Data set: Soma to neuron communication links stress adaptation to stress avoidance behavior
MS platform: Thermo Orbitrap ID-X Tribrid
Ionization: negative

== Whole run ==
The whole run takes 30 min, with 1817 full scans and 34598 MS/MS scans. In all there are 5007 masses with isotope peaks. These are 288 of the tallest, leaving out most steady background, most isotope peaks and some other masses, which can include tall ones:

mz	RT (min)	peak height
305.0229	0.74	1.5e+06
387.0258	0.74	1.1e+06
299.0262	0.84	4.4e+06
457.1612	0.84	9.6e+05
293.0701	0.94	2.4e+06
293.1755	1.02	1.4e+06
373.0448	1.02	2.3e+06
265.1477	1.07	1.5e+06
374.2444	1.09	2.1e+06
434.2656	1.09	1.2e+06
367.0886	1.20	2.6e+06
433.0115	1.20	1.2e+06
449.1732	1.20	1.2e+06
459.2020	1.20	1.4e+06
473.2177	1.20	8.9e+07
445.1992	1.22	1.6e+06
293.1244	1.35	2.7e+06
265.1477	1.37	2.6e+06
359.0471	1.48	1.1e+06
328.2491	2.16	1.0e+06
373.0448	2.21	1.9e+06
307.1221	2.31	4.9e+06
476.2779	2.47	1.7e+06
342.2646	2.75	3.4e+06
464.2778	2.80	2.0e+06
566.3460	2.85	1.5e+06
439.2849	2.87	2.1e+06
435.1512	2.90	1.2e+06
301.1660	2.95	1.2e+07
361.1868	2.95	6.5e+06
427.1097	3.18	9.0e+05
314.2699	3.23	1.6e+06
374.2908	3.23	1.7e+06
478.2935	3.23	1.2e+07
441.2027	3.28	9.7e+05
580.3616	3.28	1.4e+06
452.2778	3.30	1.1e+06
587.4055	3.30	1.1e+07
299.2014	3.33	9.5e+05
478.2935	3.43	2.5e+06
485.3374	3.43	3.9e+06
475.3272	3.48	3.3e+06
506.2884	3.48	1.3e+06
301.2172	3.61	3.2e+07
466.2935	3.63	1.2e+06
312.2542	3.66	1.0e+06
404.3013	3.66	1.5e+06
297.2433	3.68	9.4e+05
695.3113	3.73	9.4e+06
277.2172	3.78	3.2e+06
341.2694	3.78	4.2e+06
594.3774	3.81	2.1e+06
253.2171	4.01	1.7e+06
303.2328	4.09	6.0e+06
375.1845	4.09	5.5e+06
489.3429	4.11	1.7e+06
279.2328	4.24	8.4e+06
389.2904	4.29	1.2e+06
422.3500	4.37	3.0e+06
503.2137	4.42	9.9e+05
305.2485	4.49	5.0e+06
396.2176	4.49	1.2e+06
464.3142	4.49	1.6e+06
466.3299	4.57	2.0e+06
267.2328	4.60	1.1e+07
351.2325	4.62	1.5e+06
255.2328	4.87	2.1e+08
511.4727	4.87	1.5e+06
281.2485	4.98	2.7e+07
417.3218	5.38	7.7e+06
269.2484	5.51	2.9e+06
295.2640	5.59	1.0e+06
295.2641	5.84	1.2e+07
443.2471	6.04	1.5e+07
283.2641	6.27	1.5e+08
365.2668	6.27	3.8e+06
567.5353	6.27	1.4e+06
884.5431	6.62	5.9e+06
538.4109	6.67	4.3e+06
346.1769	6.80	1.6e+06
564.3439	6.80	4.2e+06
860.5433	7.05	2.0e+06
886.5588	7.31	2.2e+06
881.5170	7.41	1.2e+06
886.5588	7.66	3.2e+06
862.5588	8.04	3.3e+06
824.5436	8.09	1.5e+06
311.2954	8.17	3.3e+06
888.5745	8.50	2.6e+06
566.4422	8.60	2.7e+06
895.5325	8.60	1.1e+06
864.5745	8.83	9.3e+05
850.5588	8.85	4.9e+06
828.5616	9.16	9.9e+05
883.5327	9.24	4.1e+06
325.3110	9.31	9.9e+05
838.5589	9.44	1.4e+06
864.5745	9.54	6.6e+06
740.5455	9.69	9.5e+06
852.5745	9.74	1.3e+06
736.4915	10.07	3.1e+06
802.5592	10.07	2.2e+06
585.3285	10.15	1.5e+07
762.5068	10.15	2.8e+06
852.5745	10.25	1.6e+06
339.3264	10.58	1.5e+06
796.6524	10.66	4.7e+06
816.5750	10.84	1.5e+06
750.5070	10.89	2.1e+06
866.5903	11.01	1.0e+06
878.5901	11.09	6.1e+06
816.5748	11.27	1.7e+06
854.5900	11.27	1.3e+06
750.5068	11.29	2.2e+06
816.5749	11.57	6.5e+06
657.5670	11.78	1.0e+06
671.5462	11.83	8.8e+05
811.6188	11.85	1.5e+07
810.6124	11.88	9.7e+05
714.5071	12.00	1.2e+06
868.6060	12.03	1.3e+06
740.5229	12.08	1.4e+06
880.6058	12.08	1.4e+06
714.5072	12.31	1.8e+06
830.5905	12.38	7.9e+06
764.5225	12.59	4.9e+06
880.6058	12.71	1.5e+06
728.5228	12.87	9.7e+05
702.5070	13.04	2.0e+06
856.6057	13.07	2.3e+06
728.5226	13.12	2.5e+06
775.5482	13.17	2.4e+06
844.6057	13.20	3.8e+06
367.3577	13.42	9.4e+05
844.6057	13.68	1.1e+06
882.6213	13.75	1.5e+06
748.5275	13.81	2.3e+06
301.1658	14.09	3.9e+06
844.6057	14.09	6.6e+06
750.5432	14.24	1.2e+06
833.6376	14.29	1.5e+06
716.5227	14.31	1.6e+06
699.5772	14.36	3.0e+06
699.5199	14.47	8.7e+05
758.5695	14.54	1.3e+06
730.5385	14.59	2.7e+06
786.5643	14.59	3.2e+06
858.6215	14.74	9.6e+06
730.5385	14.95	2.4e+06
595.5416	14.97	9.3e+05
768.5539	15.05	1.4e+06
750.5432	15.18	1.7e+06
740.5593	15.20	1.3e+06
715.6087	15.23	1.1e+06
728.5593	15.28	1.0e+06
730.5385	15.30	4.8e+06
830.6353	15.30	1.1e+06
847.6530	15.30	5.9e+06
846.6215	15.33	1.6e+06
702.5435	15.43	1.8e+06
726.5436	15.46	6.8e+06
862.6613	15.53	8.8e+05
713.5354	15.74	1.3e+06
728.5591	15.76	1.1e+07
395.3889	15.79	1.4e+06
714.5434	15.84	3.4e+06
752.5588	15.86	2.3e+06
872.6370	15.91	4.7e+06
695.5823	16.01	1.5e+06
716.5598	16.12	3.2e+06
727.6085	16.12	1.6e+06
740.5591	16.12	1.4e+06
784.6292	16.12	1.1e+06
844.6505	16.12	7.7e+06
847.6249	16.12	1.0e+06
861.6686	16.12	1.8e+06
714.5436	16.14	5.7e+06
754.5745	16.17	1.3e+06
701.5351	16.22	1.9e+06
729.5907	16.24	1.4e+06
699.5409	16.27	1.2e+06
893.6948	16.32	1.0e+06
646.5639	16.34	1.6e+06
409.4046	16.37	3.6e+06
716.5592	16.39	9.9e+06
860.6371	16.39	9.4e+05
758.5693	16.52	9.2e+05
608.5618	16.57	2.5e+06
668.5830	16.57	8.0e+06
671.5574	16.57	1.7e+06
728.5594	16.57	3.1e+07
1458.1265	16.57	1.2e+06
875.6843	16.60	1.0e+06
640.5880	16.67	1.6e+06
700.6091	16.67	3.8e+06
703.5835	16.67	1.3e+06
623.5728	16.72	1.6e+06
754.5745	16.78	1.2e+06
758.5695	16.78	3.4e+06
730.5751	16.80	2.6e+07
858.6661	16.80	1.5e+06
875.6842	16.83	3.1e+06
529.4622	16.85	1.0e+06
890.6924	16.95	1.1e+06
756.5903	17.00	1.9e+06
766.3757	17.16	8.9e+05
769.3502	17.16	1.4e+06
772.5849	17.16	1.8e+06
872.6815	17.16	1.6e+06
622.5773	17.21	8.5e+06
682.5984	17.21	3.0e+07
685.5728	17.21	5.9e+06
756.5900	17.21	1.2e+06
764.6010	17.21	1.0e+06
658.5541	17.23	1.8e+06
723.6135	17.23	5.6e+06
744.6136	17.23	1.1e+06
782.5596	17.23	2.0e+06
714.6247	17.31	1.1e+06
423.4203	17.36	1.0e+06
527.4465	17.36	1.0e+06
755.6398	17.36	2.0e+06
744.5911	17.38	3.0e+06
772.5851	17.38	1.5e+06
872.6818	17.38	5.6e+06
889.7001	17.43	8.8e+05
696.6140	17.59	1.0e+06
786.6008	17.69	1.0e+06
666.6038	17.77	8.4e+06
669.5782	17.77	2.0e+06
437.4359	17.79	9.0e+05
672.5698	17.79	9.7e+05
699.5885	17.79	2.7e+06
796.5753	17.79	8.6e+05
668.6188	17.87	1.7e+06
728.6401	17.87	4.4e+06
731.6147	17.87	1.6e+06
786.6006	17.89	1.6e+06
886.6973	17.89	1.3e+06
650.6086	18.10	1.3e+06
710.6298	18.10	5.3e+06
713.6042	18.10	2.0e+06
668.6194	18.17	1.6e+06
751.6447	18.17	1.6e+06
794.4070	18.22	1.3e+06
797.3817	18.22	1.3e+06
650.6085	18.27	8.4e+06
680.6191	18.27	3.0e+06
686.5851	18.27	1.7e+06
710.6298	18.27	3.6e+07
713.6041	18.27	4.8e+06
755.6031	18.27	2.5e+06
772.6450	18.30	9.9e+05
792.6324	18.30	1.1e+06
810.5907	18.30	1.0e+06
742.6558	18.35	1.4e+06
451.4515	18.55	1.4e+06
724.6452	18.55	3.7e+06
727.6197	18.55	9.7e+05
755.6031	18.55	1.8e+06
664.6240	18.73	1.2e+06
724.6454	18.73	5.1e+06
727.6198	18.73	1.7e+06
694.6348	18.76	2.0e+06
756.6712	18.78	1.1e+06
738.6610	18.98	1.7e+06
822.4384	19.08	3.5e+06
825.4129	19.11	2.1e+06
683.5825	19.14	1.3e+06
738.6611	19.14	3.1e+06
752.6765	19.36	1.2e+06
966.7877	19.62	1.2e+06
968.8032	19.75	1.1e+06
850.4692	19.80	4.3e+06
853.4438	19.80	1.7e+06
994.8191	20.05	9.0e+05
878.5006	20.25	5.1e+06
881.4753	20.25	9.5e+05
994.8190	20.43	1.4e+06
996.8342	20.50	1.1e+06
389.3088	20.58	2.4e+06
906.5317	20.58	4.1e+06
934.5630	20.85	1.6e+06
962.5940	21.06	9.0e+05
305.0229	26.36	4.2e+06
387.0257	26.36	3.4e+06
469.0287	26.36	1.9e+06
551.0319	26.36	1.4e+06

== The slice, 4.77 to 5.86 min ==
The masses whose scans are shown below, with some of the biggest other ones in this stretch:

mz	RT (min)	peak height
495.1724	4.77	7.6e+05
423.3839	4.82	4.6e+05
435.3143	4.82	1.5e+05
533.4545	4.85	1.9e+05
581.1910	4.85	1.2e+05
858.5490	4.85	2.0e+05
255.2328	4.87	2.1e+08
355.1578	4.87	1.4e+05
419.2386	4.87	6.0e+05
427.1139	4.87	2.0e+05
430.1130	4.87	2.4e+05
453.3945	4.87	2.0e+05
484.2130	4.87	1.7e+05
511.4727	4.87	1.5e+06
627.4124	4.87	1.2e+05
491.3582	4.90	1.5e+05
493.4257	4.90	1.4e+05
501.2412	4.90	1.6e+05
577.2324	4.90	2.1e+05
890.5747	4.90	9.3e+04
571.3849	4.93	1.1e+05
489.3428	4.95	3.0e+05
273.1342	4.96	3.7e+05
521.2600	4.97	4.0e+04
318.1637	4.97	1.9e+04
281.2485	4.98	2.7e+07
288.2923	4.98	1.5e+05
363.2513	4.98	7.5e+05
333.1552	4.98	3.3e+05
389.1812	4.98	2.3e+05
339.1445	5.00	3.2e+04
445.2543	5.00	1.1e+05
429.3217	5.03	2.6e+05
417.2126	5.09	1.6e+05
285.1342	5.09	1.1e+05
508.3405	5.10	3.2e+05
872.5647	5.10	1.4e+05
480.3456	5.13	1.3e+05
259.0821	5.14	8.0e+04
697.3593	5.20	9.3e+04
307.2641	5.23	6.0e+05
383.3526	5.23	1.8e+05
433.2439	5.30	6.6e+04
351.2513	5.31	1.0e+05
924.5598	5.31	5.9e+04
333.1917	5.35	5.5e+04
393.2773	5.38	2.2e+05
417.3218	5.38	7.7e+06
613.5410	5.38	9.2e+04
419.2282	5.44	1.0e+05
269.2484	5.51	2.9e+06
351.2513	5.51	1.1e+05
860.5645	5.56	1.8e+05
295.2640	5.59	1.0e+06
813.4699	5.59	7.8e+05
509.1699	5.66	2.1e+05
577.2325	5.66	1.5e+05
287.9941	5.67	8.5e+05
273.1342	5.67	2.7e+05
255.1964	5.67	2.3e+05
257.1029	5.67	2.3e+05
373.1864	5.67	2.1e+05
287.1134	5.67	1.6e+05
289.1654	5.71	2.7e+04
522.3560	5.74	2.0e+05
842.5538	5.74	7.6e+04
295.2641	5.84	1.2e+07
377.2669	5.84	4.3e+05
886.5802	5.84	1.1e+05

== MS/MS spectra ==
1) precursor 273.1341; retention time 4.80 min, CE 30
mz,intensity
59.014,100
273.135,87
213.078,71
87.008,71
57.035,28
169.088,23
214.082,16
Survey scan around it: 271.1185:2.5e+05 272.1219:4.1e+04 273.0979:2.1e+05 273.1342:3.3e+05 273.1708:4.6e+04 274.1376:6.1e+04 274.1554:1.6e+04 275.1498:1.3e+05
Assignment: The ion is C13H21O6-. Estimated probability 1.00.
Peak assignments:
- m/z 57.035 C3H5O-
- m/z 59.014 C2H3O2-
- m/z 87.008 C3H3O3- (loss of C10H18O3)
- m/z 169.088 C9H13O3- (loss of C4H8O3)
- m/z 213.078 C10H13O5- (loss of C3H8O)
- m/z 273.135 precursor

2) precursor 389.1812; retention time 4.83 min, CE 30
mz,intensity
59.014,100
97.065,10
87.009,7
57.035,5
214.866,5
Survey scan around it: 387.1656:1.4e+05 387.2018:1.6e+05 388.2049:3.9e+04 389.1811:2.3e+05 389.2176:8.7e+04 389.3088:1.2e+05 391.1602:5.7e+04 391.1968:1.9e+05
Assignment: The ion is C18H29O9-. Estimated probability 0.99.
Peak assignments:
- m/z 57.035 C3H5O-
- m/z 59.014 C2H3O2-
- m/z 87.009 C3H3O3-
- m/z 97.065 C6H9O-

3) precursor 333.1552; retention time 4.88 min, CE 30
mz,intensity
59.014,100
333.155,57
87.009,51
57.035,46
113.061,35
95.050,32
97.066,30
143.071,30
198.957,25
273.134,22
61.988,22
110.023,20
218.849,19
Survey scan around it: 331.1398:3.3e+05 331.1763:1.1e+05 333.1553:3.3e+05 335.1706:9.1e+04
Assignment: The ion is C15H25O8-. Estimated probability 0.93.
Peak assignments:
- m/z 57.035 C3H5O-
- m/z 59.014 C2H3O2-
- m/z 87.009 C3H3O3-
- m/z 95.050 C6H7O-
- m/z 97.066 C6H9O-
- m/z 113.061 C6H9O2-
- m/z 143.071 C7H11O3- (loss of C8H14O5)
- m/z 273.134 C13H21O6- (loss of C2H4O2)
- m/z 333.155 precursor

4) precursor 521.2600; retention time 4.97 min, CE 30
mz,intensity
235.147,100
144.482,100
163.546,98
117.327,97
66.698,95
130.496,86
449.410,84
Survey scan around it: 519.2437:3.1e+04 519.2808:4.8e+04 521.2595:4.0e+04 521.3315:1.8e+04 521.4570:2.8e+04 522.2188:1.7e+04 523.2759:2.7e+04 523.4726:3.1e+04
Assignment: Tentative composition C24H41O12-. This ion alone may not settle the call. Some main peaks are unassigned, so the spectrum may be mixed. The spectrum may be mixed.

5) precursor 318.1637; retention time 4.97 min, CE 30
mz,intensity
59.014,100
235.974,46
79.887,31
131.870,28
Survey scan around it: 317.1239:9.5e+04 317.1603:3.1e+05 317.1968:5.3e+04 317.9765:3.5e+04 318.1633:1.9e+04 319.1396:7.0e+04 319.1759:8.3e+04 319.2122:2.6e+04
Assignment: The ion is C15H25O7-. What was isolated is the M+1 isotope of that ion. The spectrum may be mixed.

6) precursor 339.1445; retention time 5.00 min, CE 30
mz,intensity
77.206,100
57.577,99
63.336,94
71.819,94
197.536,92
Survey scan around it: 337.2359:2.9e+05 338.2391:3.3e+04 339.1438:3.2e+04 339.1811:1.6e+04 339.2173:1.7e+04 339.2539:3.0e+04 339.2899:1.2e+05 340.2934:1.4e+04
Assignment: Tentative composition C17H23O7-. This ion alone may not settle the call. The spectrum may be mixed.

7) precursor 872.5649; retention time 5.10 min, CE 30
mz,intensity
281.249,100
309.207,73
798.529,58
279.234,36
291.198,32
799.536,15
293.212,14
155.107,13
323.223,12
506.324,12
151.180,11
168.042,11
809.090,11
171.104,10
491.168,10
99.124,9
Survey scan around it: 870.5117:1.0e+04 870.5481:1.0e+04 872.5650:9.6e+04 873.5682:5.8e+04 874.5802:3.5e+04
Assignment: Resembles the [M+CH3COO]- spectrum of PC 36:3;O (m/z 858.5866); the precursor differs by +O -H2. Ion C46H83NO12P-, neutral C44H80NO10P. The scaffold is a hypothesis.
Peak assignments:
- m/z 281.249 C18H33O2-
- m/z 309.207 C18H29O4-
- m/z 799.536 C43H78NO10P-•

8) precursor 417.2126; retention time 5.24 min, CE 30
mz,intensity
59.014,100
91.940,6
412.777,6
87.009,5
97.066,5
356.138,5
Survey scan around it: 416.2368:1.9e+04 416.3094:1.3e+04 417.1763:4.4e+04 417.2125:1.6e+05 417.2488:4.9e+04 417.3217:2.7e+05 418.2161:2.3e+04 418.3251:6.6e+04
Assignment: The ion is C20H33O9-. Estimated probability 0.97.
Peak assignments:
- m/z 59.014 C2H3O2-
- m/z 87.009 C3H3O3-
- m/z 97.066 C6H9O-

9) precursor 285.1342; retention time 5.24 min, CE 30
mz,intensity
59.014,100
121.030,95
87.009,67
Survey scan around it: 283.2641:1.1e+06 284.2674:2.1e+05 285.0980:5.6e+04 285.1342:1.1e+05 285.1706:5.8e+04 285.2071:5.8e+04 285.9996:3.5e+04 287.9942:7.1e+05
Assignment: The ion is C14H21O6-. Estimated probability 0.97.
Peak assignments:
- m/z 59.014 C2H3O2-
- m/z 87.009 C3H3O3- (loss of C11H18O3)
- m/z 121.030 C7H5O2- (loss of C7H16O4)

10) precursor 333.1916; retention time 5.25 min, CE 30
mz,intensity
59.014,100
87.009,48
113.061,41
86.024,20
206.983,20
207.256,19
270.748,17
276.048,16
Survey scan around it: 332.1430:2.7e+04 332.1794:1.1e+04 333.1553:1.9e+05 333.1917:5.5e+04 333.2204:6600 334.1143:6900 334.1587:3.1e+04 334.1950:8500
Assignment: The ion is C16H29O7-. This ion alone may not settle the call. Estimated probability 0.91.
Peak assignments:
- m/z 59.014 C2H3O2-
- m/z 87.009 C3H3O3-
- m/z 113.061 C6H9O2-

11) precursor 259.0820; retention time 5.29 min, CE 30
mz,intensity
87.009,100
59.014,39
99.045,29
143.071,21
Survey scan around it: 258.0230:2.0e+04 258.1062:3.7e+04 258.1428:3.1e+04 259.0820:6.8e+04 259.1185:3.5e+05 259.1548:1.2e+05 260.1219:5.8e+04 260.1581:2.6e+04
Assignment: The ion is C11H15O7-. Estimated probability 0.99.
Peak assignments:
- m/z 59.014 C2H3O2-
- m/z 87.009 C3H3O3- (loss of C8H12O4)
- m/z 99.045 C5H7O2- (loss of C6H8O5)
- m/z 143.071 C7H11O3- (loss of C4H4O4)

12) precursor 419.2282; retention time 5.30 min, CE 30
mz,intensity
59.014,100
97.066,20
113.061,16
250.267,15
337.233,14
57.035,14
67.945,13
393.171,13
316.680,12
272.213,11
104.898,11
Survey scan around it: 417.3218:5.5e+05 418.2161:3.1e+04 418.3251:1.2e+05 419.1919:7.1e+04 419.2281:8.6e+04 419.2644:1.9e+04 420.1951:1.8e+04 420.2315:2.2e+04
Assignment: The ion is C20H35O9-. Estimated probability 0.94.
Peak assignments:
- m/z 57.035 C3H5O-
- m/z 59.014 C2H3O2-
- m/z 97.066 C6H9O-
- m/z 113.061 C6H9O2-

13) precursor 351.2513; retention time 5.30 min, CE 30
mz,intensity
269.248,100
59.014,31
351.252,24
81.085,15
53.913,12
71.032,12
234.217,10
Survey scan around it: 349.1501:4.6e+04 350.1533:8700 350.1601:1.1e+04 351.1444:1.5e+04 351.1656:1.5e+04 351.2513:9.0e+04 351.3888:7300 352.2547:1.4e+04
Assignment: The ion is C19H36NaO4-. This ion alone may not settle the call. Estimated probability 0.93.
Peak assignments:
- m/z 59.014 C2H3O2-
- m/z 269.248 C17H33O2- (loss of C2H3NaO2)
- m/z 351.252 precursor

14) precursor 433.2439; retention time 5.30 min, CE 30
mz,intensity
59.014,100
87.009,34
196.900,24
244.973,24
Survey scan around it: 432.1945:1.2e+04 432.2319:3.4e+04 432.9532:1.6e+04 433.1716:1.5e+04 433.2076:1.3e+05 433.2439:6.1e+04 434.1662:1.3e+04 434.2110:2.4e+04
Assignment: The ion is C21H37O9-. This ion alone may not settle the call. Estimated probability 0.93.
Peak assignments:
- m/z 59.014 C2H3O2-
- m/z 87.009 C3H3O3-

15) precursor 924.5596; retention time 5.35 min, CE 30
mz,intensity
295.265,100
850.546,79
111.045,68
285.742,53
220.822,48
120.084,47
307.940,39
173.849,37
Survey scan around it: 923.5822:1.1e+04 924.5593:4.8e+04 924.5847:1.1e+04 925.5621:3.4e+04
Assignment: Tentative composition C49H83NO13P-. This ion alone may not settle the call.

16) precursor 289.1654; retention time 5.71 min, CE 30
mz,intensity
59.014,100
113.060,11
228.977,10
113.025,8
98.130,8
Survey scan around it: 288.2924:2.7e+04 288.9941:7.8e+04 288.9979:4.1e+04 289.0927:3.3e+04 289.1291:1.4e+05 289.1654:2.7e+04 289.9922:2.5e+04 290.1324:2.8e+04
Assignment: Likely formula C14H26O6 ([M-H]-, ion C14H25O6-). Estimated probability 0.85. The spectrum may be mixed.
Peak assignments:
- m/z 59.014 C2H3O2-
- m/z 113.025 C5H5O3- (loss of C9H20O3)
- m/z 113.060 C6H9O2- (loss of C8H16O4)

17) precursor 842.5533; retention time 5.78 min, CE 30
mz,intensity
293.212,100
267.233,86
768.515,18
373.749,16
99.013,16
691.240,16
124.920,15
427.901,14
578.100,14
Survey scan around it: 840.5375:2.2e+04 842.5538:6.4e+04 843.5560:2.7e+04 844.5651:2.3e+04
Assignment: The ion is C45H81NO11P-. Estimated probability 0.91. Likely class: Glycerophospholipids.
Peak assignments:
- m/z 267.233 C17H31O2-
- m/z 293.212 C18H29O3-

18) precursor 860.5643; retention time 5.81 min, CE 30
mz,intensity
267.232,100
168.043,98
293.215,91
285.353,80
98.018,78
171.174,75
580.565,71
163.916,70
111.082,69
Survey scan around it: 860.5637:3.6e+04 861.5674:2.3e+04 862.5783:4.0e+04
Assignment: Tentative composition C45H83NO12P-. A better scan would help confirm this.

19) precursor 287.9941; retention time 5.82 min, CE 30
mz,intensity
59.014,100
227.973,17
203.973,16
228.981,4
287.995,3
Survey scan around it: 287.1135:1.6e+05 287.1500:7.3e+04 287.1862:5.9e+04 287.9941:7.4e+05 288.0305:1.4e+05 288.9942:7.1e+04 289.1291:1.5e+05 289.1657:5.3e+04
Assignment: Neutral losses: C2H4O2 to 227.973. Ranked ion formulas (unconfirmed): C8H8N3O5P2- 0.63; C6H11NO8PS- 0.27. If right, neutral C8H9N3O5P2, [M-H]-. Assuming C8H8N3O5P2-: fragment formulas: 227.973 C6H4N3O3P2-, 203.973 C4H4N3O3P2-, 59.014 C2H3O2-. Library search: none.

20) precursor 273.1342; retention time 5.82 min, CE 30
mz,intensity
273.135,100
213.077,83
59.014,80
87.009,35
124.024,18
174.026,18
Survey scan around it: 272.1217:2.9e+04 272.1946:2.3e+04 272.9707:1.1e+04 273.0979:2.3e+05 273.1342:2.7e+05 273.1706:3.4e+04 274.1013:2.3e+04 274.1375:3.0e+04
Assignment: Tentative composition C13H21O6-. Estimated probability 0.86. The spectrum may be mixed.
Peak assignments:
- m/z 59.014 C2H3O2-
- m/z 87.009 C3H3O3- (loss of C10H18O3)
- m/z 213.077 C10H13O5- (loss of C3H8O)
- m/z 273.135 precursor

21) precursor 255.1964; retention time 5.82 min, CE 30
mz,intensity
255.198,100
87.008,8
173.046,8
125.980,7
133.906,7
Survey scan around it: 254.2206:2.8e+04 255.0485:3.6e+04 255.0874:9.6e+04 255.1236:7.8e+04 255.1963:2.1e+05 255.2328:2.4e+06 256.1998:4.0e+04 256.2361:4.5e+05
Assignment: Tentative composition C15H27O3-. The spectrum may be mixed.

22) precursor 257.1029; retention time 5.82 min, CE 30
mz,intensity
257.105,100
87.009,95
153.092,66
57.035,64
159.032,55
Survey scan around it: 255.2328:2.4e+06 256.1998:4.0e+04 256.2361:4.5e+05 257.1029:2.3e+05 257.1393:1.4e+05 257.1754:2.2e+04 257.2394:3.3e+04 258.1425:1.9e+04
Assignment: Tentative composition C12H17O6-. Estimated probability 0.79.
Peak assignments:
- m/z 57.035 C3H5O-
- m/z 87.009 C3H3O3- (loss of C9H14O3)
- m/z 153.092 C9H13O2- (loss of C3H4O4)
- m/z 257.105 precursor

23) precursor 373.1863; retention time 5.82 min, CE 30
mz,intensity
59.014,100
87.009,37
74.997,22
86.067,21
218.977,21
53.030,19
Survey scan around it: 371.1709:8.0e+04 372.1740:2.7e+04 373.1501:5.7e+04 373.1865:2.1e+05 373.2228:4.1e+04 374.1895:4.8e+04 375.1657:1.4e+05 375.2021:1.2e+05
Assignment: The ion is C18H29O8-. A better scan would help confirm this. Estimated probability 0.96.
Peak assignments:
- m/z 59.014 C2H3O2-
- m/z 87.009 C3H3O3-

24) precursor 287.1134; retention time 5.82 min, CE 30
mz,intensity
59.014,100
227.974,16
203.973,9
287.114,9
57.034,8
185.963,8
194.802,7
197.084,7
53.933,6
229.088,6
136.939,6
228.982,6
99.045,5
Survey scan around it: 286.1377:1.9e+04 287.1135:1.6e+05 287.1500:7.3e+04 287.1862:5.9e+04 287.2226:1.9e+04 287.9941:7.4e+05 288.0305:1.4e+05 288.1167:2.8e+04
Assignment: Tentative composition C13H19O7-. A better scan would help confirm this. Estimated probability 0.83.
Peak assignments:
- m/z 57.034 C3H5O-
- m/z 59.014 C2H3O2-
- m/z 99.045 C5H7O2- (loss of C8H12O5)
- m/z 287.114 precursor

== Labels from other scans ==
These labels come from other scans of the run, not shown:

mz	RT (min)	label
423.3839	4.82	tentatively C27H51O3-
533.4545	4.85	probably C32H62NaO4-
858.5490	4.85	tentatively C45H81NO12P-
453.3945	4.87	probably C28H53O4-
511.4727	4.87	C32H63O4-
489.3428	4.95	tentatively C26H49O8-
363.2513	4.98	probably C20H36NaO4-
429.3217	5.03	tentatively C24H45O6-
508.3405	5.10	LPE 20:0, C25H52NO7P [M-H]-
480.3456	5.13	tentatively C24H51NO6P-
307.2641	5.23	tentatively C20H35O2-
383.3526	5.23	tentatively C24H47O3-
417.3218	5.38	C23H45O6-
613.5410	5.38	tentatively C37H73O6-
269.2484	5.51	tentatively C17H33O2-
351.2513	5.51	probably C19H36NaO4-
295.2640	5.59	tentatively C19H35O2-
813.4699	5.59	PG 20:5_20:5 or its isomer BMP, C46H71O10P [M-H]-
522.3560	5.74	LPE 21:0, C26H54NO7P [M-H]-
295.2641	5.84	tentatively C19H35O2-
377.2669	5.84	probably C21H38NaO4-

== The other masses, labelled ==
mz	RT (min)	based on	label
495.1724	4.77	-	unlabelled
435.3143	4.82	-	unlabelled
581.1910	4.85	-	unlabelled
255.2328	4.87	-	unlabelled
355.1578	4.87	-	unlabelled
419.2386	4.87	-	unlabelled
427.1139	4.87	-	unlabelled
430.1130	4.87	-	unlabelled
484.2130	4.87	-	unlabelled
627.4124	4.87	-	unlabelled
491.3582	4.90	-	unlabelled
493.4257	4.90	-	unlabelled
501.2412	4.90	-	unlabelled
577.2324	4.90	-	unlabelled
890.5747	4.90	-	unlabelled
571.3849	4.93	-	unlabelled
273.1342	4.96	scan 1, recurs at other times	C13H21O6- (perhaps background, or a peak's tail)
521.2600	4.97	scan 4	tentatively C24H41O12- (the spectrum may be mixed)
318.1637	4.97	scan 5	perhaps an isotope peak of C15H25O7-
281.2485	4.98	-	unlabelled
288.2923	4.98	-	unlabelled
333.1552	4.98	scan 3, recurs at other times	C15H25O8- (perhaps background, or a peak's tail)
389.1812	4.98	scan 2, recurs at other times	C18H29O9- (perhaps background, or a peak's tail)
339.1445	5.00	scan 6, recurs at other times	tentatively C17H23O7- (the spectrum may be mixed) (perhaps background, or a peak's tail)
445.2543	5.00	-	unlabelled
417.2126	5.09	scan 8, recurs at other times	C20H33O9- (perhaps background, or a peak's tail)
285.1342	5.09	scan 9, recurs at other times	C14H21O6- (perhaps background, or a peak's tail)
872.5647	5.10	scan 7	probably C44H80NO10P [M+CH3COO]-
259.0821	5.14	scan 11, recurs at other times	C11H15O7- (perhaps background, or a peak's tail)
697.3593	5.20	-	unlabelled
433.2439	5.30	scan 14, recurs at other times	probably C21H37O9- (perhaps background, or a peak's tail)
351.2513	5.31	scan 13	probably C19H36NaO4-
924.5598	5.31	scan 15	tentatively C49H83NO13P-
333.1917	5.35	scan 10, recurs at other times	probably C16H29O7- (perhaps background, or a peak's tail)
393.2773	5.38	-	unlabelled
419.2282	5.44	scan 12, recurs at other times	C20H35O9- (perhaps background, or a peak's tail)
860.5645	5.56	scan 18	tentatively C45H83NO12P-
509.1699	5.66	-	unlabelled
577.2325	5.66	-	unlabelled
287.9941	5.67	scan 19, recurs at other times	unlabelled (perhaps background, or a peak's tail)
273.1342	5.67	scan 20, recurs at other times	tentatively C13H21O6- (the spectrum may be mixed) (perhaps background, or a peak's tail)
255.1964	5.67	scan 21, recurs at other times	tentatively C15H27O3- (the spectrum may be mixed) (perhaps background, or a peak's tail)
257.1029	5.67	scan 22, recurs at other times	tentatively C12H17O6- (perhaps background, or a peak's tail)
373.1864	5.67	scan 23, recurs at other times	probably C18H29O8- (perhaps background, or a peak's tail)
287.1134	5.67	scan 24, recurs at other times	tentatively C13H19O7- (perhaps background, or a peak's tail)
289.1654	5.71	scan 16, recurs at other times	probably C14H26O6 [M-H]- (the spectrum may be mixed) (perhaps background, or a peak's tail)
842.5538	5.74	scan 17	C45H81NO11P-
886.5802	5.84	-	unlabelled